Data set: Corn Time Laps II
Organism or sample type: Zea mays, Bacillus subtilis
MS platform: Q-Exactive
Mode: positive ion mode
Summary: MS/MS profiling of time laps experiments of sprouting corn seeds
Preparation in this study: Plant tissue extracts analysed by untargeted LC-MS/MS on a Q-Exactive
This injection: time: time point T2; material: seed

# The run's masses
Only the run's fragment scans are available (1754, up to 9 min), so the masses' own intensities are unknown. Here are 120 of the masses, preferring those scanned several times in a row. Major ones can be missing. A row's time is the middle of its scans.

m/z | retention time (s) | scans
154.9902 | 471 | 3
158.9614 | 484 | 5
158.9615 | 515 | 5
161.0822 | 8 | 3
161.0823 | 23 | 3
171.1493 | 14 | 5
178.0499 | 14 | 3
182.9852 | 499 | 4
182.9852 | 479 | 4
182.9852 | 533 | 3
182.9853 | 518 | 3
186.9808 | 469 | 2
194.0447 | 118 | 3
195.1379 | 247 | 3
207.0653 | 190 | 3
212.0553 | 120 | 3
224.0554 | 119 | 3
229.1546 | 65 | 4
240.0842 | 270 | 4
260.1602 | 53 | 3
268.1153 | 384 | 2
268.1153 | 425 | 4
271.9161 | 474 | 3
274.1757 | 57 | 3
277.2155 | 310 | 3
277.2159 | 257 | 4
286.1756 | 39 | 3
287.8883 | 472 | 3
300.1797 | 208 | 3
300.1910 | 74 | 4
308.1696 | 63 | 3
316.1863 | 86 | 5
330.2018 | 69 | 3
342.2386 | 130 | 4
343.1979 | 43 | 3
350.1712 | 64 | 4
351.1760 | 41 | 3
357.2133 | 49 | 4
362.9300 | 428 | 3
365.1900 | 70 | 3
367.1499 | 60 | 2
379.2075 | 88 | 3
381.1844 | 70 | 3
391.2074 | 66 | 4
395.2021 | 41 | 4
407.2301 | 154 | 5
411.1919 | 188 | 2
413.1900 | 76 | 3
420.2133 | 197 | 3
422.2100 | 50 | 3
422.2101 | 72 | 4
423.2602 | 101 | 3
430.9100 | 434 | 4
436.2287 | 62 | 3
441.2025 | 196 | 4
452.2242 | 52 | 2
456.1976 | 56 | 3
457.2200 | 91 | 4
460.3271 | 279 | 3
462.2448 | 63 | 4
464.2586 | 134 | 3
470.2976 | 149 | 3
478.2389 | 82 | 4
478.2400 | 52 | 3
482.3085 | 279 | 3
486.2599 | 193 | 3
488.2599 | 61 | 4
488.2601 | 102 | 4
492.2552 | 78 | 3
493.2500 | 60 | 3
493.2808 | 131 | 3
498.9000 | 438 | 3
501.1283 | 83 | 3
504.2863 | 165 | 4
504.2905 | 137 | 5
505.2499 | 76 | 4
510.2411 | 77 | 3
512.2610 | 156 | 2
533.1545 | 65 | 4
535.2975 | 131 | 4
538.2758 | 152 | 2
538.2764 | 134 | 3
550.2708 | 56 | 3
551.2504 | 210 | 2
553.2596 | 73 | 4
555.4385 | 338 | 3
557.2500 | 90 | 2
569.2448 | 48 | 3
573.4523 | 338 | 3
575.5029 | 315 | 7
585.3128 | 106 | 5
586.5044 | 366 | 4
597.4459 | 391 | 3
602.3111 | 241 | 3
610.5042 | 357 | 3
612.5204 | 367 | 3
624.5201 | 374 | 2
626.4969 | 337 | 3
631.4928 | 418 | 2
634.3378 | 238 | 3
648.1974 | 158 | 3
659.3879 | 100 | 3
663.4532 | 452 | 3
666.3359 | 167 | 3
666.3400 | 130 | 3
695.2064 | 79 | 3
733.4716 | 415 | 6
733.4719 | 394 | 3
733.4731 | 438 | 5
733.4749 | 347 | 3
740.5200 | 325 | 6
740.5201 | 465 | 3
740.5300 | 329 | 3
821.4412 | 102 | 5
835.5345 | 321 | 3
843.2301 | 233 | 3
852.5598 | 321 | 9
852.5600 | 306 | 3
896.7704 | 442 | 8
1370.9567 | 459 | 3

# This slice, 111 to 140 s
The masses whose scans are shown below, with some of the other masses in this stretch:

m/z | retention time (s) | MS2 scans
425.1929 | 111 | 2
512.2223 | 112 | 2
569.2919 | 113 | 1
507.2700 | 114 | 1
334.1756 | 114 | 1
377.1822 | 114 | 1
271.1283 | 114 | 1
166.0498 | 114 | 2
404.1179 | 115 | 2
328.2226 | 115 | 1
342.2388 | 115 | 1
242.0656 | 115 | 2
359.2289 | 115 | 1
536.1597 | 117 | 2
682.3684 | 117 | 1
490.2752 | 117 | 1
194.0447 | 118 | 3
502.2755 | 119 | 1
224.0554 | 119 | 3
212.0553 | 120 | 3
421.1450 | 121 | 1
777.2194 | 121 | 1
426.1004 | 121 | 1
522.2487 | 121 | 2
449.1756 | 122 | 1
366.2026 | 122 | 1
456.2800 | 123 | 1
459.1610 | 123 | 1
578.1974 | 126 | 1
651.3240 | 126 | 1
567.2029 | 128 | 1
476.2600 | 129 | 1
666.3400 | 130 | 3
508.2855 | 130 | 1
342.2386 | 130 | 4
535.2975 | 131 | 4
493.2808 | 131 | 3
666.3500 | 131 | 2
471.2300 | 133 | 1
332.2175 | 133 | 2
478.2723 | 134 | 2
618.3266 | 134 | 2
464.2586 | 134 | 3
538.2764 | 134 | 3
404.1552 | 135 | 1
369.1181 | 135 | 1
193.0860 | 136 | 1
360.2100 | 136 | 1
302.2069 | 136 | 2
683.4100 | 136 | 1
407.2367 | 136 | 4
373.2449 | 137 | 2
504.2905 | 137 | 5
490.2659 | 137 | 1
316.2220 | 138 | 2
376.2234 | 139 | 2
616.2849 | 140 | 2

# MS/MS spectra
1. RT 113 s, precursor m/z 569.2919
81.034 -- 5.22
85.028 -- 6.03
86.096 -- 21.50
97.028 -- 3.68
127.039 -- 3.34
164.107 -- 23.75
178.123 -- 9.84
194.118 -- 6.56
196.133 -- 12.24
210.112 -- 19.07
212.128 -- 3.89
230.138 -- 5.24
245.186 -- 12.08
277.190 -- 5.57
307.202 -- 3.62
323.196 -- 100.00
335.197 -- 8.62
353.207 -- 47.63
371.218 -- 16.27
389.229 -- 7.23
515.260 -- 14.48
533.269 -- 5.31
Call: Mass differences fit 3 H2O to 515.260, C12H20O10 to 245.186. Low-mass fragments fit 86.096 C5H12N+, 85.028 C4H5O2+.

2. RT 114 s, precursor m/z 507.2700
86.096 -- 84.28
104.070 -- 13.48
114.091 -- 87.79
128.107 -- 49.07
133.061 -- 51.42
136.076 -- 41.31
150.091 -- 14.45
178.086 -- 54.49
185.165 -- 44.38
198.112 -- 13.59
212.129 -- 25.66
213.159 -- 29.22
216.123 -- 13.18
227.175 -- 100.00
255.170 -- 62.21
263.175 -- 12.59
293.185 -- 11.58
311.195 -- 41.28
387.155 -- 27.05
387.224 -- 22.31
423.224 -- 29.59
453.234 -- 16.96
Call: Formula candidates: C26H39N2O8+ 0.14. Low-mass fragments fit 104.070 C4H10NO2+, 86.096 C5H12N+.

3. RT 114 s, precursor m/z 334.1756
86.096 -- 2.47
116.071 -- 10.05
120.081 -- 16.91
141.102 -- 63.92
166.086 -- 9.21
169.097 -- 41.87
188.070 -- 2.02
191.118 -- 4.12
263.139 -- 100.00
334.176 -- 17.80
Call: [M+H]+ of C17H23N3O4; probably Ala-Pro-Phe, CC(N)C(=O)N1CCCC1C(=O)NC(Cc1ccccc1)C(=O)O or a near isomer.
Assigned peaks:
  116.071 = C5H10NO2+
  120.081 = C8H10N+
  141.102 = C7H13N2O+
  166.086 = C9H12NO2+
  169.097 = C8H13N2O2+
  191.118 = C11H15N2O+
  263.139 = C14H19N2O3+ (loss of C3H5NO)
  334.176 = C17H24N3O4+ (precursor)

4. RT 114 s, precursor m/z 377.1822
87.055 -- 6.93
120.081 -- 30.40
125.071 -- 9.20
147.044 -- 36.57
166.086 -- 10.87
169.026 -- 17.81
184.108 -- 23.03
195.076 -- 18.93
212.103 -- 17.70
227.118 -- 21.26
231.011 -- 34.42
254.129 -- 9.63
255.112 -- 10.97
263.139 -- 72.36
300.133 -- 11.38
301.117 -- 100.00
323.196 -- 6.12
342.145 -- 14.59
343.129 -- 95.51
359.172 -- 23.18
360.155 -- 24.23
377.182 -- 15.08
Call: Tentatively Asn-Pro-Phe, NC(=O)CC(N)C(=O)N1CCCC1C(=O)NC(Cc1ccccc1)C(=O)O or a related isomer (C18H24N4O5, [M+H]+).
Assigned peaks:
  87.055 = C3H7N2O+
  120.081 = C8H10N+
  125.071 = C6H9N2O+
  147.044 = C9H7O2+
  166.086 = C9H12NO2+
  184.108 = C8H14N3O2+
  195.076 = C9H11N2O3+
  212.103 = C9H14N3O3+
  227.118 = C14H15N2O+
  254.129 = C15H16N3O+
  255.112 = C15H15N2O2+
  263.139 = C14H19N2O3+
  300.133 = C16H18N3O3+ (loss of C2H7NO2)
  301.117 = C16H17N2O4+ (loss of C2H8N2O)
  342.145 = C18H20N3O4+ (loss of H2O + NH3)
  359.172 = C18H23N4O4+ (loss of H2O)
  360.155 = C18H22N3O5+ (loss of NH3)
  377.182 = C18H25N4O5+ (precursor)

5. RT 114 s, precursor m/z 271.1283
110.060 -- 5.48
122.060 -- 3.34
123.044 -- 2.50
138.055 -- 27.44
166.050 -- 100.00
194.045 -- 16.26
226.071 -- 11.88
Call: Best ion formula, uncertain: C12H19N2O5+.
Candidates for C12H15NO5 [M+NH4]+, with the chance of each:
  11% CCOC1Oc2cc(OC)ccc2N(OC)C1=O (in silico)
  89% other
Assigned peaks:
  110.060 = C6H8NO+
  138.055 = C7H8NO2+
  166.050 = C8H8NO3+
  194.045 = C9H8NO4+
  226.071 = C10H12NO5+ (loss of C2H7N)

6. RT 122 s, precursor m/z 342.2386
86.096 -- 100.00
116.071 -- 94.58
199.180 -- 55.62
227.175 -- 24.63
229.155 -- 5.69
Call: Tentatively Ile-Ile-Pro, CCC(C)C(N)C(=O)NC(C(=O)N1CCCC1C(=O)O)C(C)CC or a related isomer (C17H31N3O4, [M+H]+). Class: Carboxylic acids and derivatives.
Candidates for C17H31N3O4 [M+H]+, with the chance of each:
  25% Ile-Ile-Pro, CCC(C)C(N)C(=O)NC(C(=O)N1CCCC1C(=O)O)C(C)CC
  8% Ile-Leu-Pro, CCC(C)C(N)C(=O)NC(CC(C)C)C(=O)N1CCCC1C(=O)O
  5% Leu-Ile-Pro, CCC(C)C(NC(=O)C(N)CC(C)C)C(=O)N1CCCC1C(=O)O
  5% Leu-Leu-Pro, CC(C)CC(N)C(=O)NC(CC(C)C)C(=O)N1CCCC1C(=O)O
  57% other
Assigned peaks:
  86.096 = C5H12N+
  116.071 = C5H10NO2+
  199.180 = C11H23N2O+
  227.175 = C12H23N2O2+
  229.155 = C11H21N2O3+

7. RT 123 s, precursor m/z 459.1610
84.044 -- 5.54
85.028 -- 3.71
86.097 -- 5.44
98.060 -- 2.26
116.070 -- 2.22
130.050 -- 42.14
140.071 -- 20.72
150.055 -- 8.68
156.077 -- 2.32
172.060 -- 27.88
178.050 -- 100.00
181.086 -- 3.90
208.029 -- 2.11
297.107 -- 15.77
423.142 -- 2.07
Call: Best ion formula, uncertain: C19H27N2O11+.
Assigned peaks:
  84.044 = C4H6NO+
  86.097 = C5H12N+
  130.050 = C5H8NO3+
  140.071 = C7H10NO2+
  150.055 = C8H8NO2+
  172.060 = C7H10NO4+
  178.050 = C9H8NO3+
  297.107 = C13H17N2O6+

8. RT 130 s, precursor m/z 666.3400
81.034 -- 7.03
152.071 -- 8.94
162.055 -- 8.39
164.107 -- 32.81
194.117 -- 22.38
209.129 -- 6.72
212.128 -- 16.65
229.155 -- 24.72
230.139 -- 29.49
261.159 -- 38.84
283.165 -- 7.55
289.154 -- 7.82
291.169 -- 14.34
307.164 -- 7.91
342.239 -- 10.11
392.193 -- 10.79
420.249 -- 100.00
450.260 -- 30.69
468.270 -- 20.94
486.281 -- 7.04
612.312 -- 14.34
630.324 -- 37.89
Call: Formula candidates: C29H52N3O14+ 0.11.

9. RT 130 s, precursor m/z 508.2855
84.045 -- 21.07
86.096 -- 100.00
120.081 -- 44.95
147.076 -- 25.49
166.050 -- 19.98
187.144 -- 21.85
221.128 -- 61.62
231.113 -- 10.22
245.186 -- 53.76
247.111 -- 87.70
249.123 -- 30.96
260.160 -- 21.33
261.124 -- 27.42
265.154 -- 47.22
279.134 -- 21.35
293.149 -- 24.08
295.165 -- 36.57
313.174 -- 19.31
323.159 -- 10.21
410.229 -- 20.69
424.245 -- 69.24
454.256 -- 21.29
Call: Mass differences fit 3 H2O to 454.256. Low-mass fragments fit 147.076 C5H11N2O3+, 120.081 C8H10N+, 86.096 C5H12N+, 84.045 C4H6NO+.

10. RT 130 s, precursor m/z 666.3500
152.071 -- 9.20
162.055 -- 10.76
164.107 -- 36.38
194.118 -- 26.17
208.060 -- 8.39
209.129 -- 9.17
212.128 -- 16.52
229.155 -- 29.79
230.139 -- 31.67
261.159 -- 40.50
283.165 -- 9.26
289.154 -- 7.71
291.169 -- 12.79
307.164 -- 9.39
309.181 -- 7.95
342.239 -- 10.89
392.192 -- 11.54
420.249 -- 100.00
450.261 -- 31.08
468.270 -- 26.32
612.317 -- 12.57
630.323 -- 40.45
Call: Mass differences fit 3 H2O to 612.317.

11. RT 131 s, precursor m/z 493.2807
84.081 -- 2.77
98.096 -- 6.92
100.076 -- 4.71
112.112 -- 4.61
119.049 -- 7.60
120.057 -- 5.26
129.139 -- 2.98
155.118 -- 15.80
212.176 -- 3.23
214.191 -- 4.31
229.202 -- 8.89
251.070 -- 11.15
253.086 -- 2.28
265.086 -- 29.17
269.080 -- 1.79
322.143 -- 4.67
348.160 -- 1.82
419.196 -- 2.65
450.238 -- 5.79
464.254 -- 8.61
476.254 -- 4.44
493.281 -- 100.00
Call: Tentatively O=C1C2c3cc(ccc3OC2c2ccc(O)cc2)C2CC(O)=NCCCN1CCCCNCCCN2 or a related isomer (C28H36N4O4, [M+H]+). Class: 2-arylbenzofuran flavonoids.
Candidates for C28H36N4O4 [M+H]+, with the chance of each:
  35% O=C1C2c3cc(ccc3OC2c2ccc(O)cc2)C2CC(O)=NCCCN1CCCCNCCCN2
  12% O=C1CC2NCCCNCCCCN(CCCN1)C(=O)C=Cc1ccc(O)c(c1)Oc1ccc2cc1
  11% O=C1CC2NCCCNCCCCN(CCCN1)C(=O)C1c3c(cccc32)OC1c1ccc(O)cc1
  6% O=C1CC2NCCCCNCCCN(CCCN1)C(=O)C1c3cc2ccc3OC1c1ccc(O)cc1
  36% other
Assigned peaks:
  84.081 = C5H10N+
  98.096 = C6H12N+
  100.076 = C5H10NO+
  112.112 = C7H14N+
  119.049 = C8H7O+
  120.057 = C8H8O+•
  129.139 = C7H17N2+
  155.118 = C8H15N2O+
  212.176 = C11H22N3O+
  214.191 = C11H24N3O+
  229.202 = C11H25N4O+
  251.070 = C16H11O3+
  253.086 = C16H13O3+
  265.086 = C17H13O3+
  269.080 = C16H13O4+
  322.143 = C20H20NO3+
  348.160 = C22H22NO3+
  419.196 = C25H27N2O4+ (loss of C3H10N2)
  450.238 = C26H32N3O4+ (loss of C2H5N)
  464.254 = C27H34N3O4+ (loss of CH3N)
  476.254 = C28H34N3O4+ (loss of NH3)
  493.281 = C28H37N4O4+ (precursor)

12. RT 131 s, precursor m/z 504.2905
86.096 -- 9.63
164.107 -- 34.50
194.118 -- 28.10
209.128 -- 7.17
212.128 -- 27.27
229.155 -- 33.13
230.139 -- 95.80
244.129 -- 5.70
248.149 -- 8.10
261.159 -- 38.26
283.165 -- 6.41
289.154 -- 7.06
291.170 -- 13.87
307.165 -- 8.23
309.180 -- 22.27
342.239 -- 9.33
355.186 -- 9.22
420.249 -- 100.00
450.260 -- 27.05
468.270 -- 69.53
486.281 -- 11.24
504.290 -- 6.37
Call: Best ion formula, uncertain: C23H42N3O9+.
Assigned peaks:
  86.096 = C5H12N+
  164.107 = C10H14NO+
  194.118 = C11H16NO2+
  209.128 = C11H17N2O2+
  212.128 = C11H18NO3+
  229.155 = C11H21N2O3+
  230.139 = C11H20NO4+
  244.129 = C10H18N3O4+
  248.149 = C11H22NO5+
  261.159 = C15H21N2O2+
  283.165 = C14H23N2O4+
  309.180 = C16H25N2O4+
  342.239 = C17H32N3O4+
  355.186 = C17H27N2O6+
  420.249 = C22H34N3O5+
  450.260 = C23H36N3O6+ (loss of 3 H2O)
  468.270 = C23H38N3O7+ (loss of 2 H2O)
  486.281 = C23H40N3O8+ (loss of H2O)
  504.290 = C23H42N3O9+ (precursor)

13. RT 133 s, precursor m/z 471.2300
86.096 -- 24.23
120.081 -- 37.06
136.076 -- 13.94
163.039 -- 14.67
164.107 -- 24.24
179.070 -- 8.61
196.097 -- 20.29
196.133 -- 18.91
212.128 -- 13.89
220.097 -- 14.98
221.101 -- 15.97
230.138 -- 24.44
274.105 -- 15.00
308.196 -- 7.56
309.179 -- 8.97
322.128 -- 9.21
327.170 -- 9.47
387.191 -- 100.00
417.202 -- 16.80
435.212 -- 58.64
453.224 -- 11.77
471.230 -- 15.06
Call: Low-mass fragments fit 120.081 C8H10N+, 86.096 C5H12N+.

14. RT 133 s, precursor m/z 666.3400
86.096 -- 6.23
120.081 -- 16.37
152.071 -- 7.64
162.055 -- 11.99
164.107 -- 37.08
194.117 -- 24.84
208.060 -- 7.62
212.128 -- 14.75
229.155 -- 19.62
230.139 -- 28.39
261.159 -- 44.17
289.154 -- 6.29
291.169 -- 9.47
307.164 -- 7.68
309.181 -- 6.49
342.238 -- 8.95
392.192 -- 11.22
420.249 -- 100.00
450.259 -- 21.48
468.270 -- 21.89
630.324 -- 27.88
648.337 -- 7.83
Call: Low-mass fragments fit 120.081 C8H10N+, 86.096 C5H12N+.

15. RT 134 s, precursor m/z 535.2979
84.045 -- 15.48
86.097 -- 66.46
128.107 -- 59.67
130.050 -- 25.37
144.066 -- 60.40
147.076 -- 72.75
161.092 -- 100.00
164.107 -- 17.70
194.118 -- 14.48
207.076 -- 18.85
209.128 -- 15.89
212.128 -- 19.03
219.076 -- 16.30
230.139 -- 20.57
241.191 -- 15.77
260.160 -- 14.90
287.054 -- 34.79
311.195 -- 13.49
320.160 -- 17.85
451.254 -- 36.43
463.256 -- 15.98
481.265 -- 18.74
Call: Best ion formula, uncertain: C23H43N4O10+.
Assigned peaks:
  84.045 = C4H6NO+
  86.097 = C5H12N+
  128.107 = C7H14NO+
  130.050 = C5H8NO3+
  144.066 = C6H10NO3+
  147.076 = C5H11N2O3+
  161.092 = C6H13N2O3+
  164.107 = C10H14NO+
  194.118 = C11H16NO2+
  207.076 = C10H11N2O3+
  209.128 = C11H17N2O2+
  212.128 = C11H18NO3+
  219.076 = C11H11N2O3+
  230.139 = C11H20NO4+
  241.191 = C13H25N2O2+
  260.160 = C11H22N3O4+
  287.054 = C15H11O6+
  311.195 = C16H27N2O4+
  481.265 = C23H37N4O7+ (loss of 3 H2O)

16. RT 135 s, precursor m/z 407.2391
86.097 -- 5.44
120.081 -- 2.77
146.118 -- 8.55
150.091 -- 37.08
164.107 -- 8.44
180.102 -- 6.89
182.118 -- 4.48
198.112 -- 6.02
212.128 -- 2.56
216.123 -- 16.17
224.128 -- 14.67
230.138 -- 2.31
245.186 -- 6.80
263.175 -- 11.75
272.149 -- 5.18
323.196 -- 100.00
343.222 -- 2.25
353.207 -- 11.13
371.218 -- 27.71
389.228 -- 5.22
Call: Formula candidates: C18H35N2O8+ 0.47. Mass differences fit 2 H2O to 371.218, 3 H2O to 353.207. Low-mass fragments fit 86.097 C5H12N+.

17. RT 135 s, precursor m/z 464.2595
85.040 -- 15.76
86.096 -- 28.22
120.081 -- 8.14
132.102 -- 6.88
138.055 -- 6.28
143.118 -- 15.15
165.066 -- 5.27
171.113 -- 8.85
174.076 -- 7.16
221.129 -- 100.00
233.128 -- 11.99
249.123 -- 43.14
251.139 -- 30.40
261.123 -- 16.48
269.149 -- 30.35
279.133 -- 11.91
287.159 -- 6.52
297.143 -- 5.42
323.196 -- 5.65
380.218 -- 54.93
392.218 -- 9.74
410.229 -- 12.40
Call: Mass differences fit 3 H2O to 410.229. Low-mass fragments fit 120.081 C8H10N+, 86.096 C5H12N+, 85.040 C3H5N2O+.

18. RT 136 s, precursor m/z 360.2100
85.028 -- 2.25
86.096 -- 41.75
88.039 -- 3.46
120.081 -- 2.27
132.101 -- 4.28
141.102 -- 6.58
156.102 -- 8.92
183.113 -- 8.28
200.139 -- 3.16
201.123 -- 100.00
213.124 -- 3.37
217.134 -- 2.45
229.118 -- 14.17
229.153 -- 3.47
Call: C16H30N3O6+; most likely C16H29N3O6 as [M+H]+. No structure assigned. Class: Polypeptides.
Candidates for C16H29N3O6 [M+H]+, with the chance of each:
  11% Asp-Ile-Ile, CCC(C)C(NC(=O)C(NC(=O)C(N)CC(=O)O)C(C)CC)C(=O)O
  8% Asp-Leu-Ile, CCC(C)C(NC(=O)C(CC(C)C)NC(=O)C(N)CC(=O)O)C(=O)O
  7% Asp-Leu-Leu, CC(C)CC(NC(=O)C(CC(C)C)NC(=O)C(N)CC(=O)O)C(=O)O
  7% Asp-Ile-Leu, CCC(C)C(NC(=O)C(N)CC(=O)O)C(=O)NC(CC(C)C)C(=O)O
  67% other
Assigned peaks:
  86.096 = C5H12N+
  132.101 = C6H14NO2+
  141.102 = C7H13N2O+
  156.102 = C8H14NO2+
  183.113 = C9H15N2O2+
  201.123 = C9H17N2O3+
  229.118 = C10H17N2O4+

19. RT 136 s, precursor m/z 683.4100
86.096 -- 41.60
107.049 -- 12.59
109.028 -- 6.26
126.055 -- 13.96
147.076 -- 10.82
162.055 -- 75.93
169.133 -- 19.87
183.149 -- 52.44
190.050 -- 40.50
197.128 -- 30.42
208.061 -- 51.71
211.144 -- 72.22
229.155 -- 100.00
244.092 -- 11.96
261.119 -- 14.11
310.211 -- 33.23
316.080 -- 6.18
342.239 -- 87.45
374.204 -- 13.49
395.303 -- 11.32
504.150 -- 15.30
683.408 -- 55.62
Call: C31H55N8O9+; most likely C31H54N8O9 as [M+H]+. No structure assigned. This scan alone may not settle the call.
Assigned peaks:
  86.096 = C5H12N+
  107.049 = C7H7O+
  109.028 = C6H5O2+
  126.055 = C6H8NO2+
  147.076 = C5H11N2O3+
  162.055 = C9H8NO2+
  169.133 = C9H17N2O+
  183.149 = C10H19N2O+
  190.050 = C10H8NO3+
  197.128 = C10H17N2O2+
  211.144 = C11H19N2O2+
  229.155 = C11H21N2O3+
  244.092 = C9H14N3O5+
  374.204 = C15H28N5O6+
  683.408 = C31H55N8O9+ (precursor)

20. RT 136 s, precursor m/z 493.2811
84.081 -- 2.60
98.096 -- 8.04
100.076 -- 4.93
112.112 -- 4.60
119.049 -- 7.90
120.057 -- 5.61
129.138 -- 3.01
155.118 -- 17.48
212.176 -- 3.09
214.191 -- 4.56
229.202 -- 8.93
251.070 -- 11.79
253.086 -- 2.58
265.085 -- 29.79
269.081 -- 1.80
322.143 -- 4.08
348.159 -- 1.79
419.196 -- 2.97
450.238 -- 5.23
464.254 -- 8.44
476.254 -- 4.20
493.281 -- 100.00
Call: Tentatively O=C1C2c3cc(ccc3OC2c2ccc(O)cc2)C2CC(O)=NCCCN1CCCCNCCCN2 or a related isomer (C28H36N4O4, [M+H]+). Class: 2-arylbenzofuran flavonoids.
Candidates for C28H36N4O4 [M+H]+, with the chance of each:
  35% O=C1C2c3cc(ccc3OC2c2ccc(O)cc2)C2CC(O)=NCCCN1CCCCNCCCN2
  12% O=C1CC2NCCCNCCCCN(CCCN1)C(=O)C=Cc1ccc(O)c(c1)Oc1ccc2cc1
  11% O=C1CC2NCCCNCCCCN(CCCN1)C(=O)C1c3c(cccc32)OC1c1ccc(O)cc1
  6% O=C1CC2NCCCCNCCCN(CCCN1)C(=O)C1c3cc2ccc3OC1c1ccc(O)cc1
  36% other
Assigned peaks:
  84.081 = C5H10N+
  98.096 = C6H12N+
  100.076 = C5H10NO+
  112.112 = C7H14N+
  119.049 = C8H7O+
  120.057 = C8H8O+•
  129.138 = C7H17N2+
  155.118 = C8H15N2O+
  212.176 = C11H22N3O+
  214.191 = C11H24N3O+
  229.202 = C11H25N4O+
  251.070 = C16H11O3+
  253.086 = C16H13O3+
  265.085 = C17H13O3+
  322.143 = C20H20NO3+
  348.159 = C22H22NO3+
  419.196 = C25H27N2O4+ (loss of C3H10N2)
  450.238 = C26H32N3O4+ (loss of C2H5N)
  464.254 = C27H34N3O4+ (loss of CH3N)
  476.254 = C28H34N3O4+ (loss of NH3)
  493.281 = C28H37N4O4+ (precursor)

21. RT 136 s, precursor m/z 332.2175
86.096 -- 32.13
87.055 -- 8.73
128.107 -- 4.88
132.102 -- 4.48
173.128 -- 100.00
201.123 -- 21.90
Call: C15H30N3O5+; most likely C15H29N3O5 as [M+H]+. No structure assigned. Class: Carboxylic acids and derivatives.
Candidates for C15H29N3O5 [M+H]+, with the chance of each:
  16% Ser-Ile-Ile, CCC(C)C(NC(=O)C(NC(=O)C(N)CO)C(C)CC)C(=O)O
  10% Ser-Ile-Leu, CCC(C)C(NC(=O)C(N)CO)C(=O)NC(CC(C)C)C(=O)O
  4% Ser-Leu-Leu, CC(C)CC(NC(=O)C(CC(C)C)NC(=O)C(N)CO)C(=O)O
  4% Ser-Leu-Ile, CCC(C)C(NC(=O)C(CC(C)C)NC(=O)C(N)CO)C(=O)O
  66% other
Assigned peaks:
  86.096 = C5H12N+
  87.055 = C3H7N2O+
  128.107 = C7H14NO+
  132.102 = C6H14NO2+
  173.128 = C8H17N2O2+
  201.123 = C9H17N2O3+

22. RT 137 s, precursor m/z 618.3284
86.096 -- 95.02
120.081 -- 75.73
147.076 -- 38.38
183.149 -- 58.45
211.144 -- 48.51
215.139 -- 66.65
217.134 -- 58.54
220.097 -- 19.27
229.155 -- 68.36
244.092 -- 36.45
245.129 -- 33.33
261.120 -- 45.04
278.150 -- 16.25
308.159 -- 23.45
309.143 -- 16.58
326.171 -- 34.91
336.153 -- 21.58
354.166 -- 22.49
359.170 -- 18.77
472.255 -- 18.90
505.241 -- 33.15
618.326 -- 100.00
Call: Best ion formula, uncertain: C29H44N7O8+. This scan alone may not settle the call.
Assigned peaks:
  86.096 = C5H12N+
  120.081 = C8H10N+
  147.076 = C5H11N2O3+
  183.149 = C10H19N2O+
  211.144 = C11H19N2O2+
  215.139 = C10H19N2O3+
  217.134 = C13H17N2O+
  220.097 = C12H14NO3+
  229.155 = C11H21N2O3+
  244.092 = C9H14N3O5+
  245.129 = C14H17N2O2+
  261.120 = C9H17N4O5+
  278.150 = C14H20N3O3+
  308.159 = C15H22N3O4+
  309.143 = C15H21N2O5+
  472.255 = C24H34N5O5+
  618.326 = C29H44N7O8+ (precursor)

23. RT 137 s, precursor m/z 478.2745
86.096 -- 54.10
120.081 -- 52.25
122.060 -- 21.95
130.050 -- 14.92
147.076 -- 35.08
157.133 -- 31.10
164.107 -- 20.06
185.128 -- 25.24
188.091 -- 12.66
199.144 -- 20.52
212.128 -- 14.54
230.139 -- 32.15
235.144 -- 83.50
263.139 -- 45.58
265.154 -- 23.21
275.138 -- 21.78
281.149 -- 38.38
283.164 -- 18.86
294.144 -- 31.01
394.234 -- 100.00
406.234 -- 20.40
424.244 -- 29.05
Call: Mass differences fit 3 H2O to 424.244. Low-mass fragments fit 130.050 C5H8NO3+, 120.081 C8H10N+, 86.096 C5H12N+.

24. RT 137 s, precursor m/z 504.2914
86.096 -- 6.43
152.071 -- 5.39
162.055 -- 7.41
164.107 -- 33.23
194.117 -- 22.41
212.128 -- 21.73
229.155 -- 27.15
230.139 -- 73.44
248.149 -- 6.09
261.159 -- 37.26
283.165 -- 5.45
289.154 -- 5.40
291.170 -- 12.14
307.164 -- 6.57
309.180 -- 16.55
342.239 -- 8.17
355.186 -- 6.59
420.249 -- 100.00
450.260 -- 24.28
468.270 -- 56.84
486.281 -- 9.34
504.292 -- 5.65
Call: Best ion formula, uncertain: C23H42N3O9+.
Assigned peaks:
  86.096 = C5H12N+
  152.071 = C8H10NO2+
  162.055 = C9H8NO2+
  164.107 = C10H14NO+
  194.117 = C11H16NO2+
  212.128 = C11H18NO3+
  229.155 = C11H21N2O3+
  230.139 = C11H20NO4+
  248.149 = C11H22NO5+
  261.159 = C15H21N2O2+
  283.165 = C14H23N2O4+
  309.180 = C16H25N2O4+
  342.239 = C17H32N3O4+
  355.186 = C17H27N2O6+
  420.249 = C22H34N3O5+
  450.260 = C23H36N3O6+ (loss of 3 H2O)
  468.270 = C23H38N3O7+ (loss of 2 H2O)
  486.281 = C23H40N3O8+ (loss of H2O)
  504.292 = C23H42N3O9+ (precursor)

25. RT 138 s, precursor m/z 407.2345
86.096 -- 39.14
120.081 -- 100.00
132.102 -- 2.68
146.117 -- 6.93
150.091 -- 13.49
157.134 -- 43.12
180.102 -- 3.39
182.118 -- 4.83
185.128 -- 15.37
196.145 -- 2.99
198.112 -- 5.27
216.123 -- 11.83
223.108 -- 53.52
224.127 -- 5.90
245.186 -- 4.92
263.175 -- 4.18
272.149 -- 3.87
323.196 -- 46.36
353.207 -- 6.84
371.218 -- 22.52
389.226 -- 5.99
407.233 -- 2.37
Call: Low-mass fragments fit 120.081 C8H10N+, 86.096 C5H12N+.

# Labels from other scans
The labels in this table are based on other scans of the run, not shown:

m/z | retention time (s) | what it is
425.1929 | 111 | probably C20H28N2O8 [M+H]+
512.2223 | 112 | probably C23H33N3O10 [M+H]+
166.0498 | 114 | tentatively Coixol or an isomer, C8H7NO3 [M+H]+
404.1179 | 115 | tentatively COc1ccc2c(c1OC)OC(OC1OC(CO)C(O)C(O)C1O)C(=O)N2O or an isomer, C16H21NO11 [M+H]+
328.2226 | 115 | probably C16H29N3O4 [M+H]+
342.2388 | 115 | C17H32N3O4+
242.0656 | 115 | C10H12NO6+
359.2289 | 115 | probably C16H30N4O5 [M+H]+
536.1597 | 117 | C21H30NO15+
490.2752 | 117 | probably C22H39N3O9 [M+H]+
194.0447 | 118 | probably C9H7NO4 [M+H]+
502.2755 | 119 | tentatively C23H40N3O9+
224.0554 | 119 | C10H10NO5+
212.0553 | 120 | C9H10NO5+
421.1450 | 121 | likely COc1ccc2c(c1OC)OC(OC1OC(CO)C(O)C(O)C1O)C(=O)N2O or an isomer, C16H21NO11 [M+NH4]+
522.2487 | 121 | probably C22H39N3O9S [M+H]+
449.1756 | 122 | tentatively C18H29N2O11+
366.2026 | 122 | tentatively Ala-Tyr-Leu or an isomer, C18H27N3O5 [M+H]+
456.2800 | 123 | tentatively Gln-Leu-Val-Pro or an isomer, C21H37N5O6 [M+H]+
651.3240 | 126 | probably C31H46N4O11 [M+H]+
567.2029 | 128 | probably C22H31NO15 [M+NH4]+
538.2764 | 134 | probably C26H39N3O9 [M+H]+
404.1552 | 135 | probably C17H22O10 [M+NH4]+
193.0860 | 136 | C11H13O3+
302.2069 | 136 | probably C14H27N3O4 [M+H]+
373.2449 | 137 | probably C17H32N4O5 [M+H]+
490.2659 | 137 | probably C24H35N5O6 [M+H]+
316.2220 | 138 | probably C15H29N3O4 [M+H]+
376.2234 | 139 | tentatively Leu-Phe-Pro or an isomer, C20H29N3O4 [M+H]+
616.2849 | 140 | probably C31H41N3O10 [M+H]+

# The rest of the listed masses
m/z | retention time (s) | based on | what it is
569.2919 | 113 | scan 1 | not assigned
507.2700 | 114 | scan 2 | not assigned
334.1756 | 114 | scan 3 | likely Ala-Pro-Phe or an isomer, C17H23N3O4 [M+H]+
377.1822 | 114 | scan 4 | tentatively Asn-Pro-Phe or an isomer, C18H24N4O5 [M+H]+
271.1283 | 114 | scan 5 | tentatively C12H19N2O5+
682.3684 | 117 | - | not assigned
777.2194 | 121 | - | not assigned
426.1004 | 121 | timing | probably [M+Na]+ of the molecule that gives 421.1450 (C16H21NO11)
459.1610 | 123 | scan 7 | tentatively C19H27N2O11+
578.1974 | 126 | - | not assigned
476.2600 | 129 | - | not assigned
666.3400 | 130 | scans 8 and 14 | not assigned
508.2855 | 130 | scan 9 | not assigned
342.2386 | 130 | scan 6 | tentatively Ile-Ile-Pro or an isomer, C17H31N3O4 [M+H]+
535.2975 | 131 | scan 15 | tentatively C23H43N4O10+
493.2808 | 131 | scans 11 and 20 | tentatively O=C1C2c3cc(ccc3OC2c2ccc(O)cc2)C2CC(O)=NCCCN1CCCCNCCCN2 or an isomer, C28H36N4O4 [M+H]+
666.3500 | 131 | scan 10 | not assigned
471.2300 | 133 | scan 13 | not assigned
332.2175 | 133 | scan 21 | probably C15H29N3O5 [M+H]+
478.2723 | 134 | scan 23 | not assigned
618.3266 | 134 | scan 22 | tentatively C29H44N7O8+
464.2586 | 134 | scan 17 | not assigned
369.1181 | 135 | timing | probably [M+H-H2O]+ of the molecule that gives 404.1552 (C17H22O10)
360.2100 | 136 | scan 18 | probably C16H29N3O6 [M+H]+
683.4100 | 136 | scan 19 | probably C31H54N8O9 [M+H]+
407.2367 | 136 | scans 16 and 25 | not assigned
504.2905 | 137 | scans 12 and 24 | tentatively C23H42N3O9+

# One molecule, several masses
- At 121 s, 2 masses probably come from one molecule, likely COc1ccc2c(c1OC)OC(OC1OC(CO)C(O)C(O)C1O)C(=O)N2O or an isomer (C16H21NO11): 421.1450 [M+NH4]+ and 426.1004 [M+Na]+.
- At 135 s, 2 masses probably come from one molecule, C17H22O10: 404.1552 [M+NH4]+ and 369.1181 [M+H-H2O]+.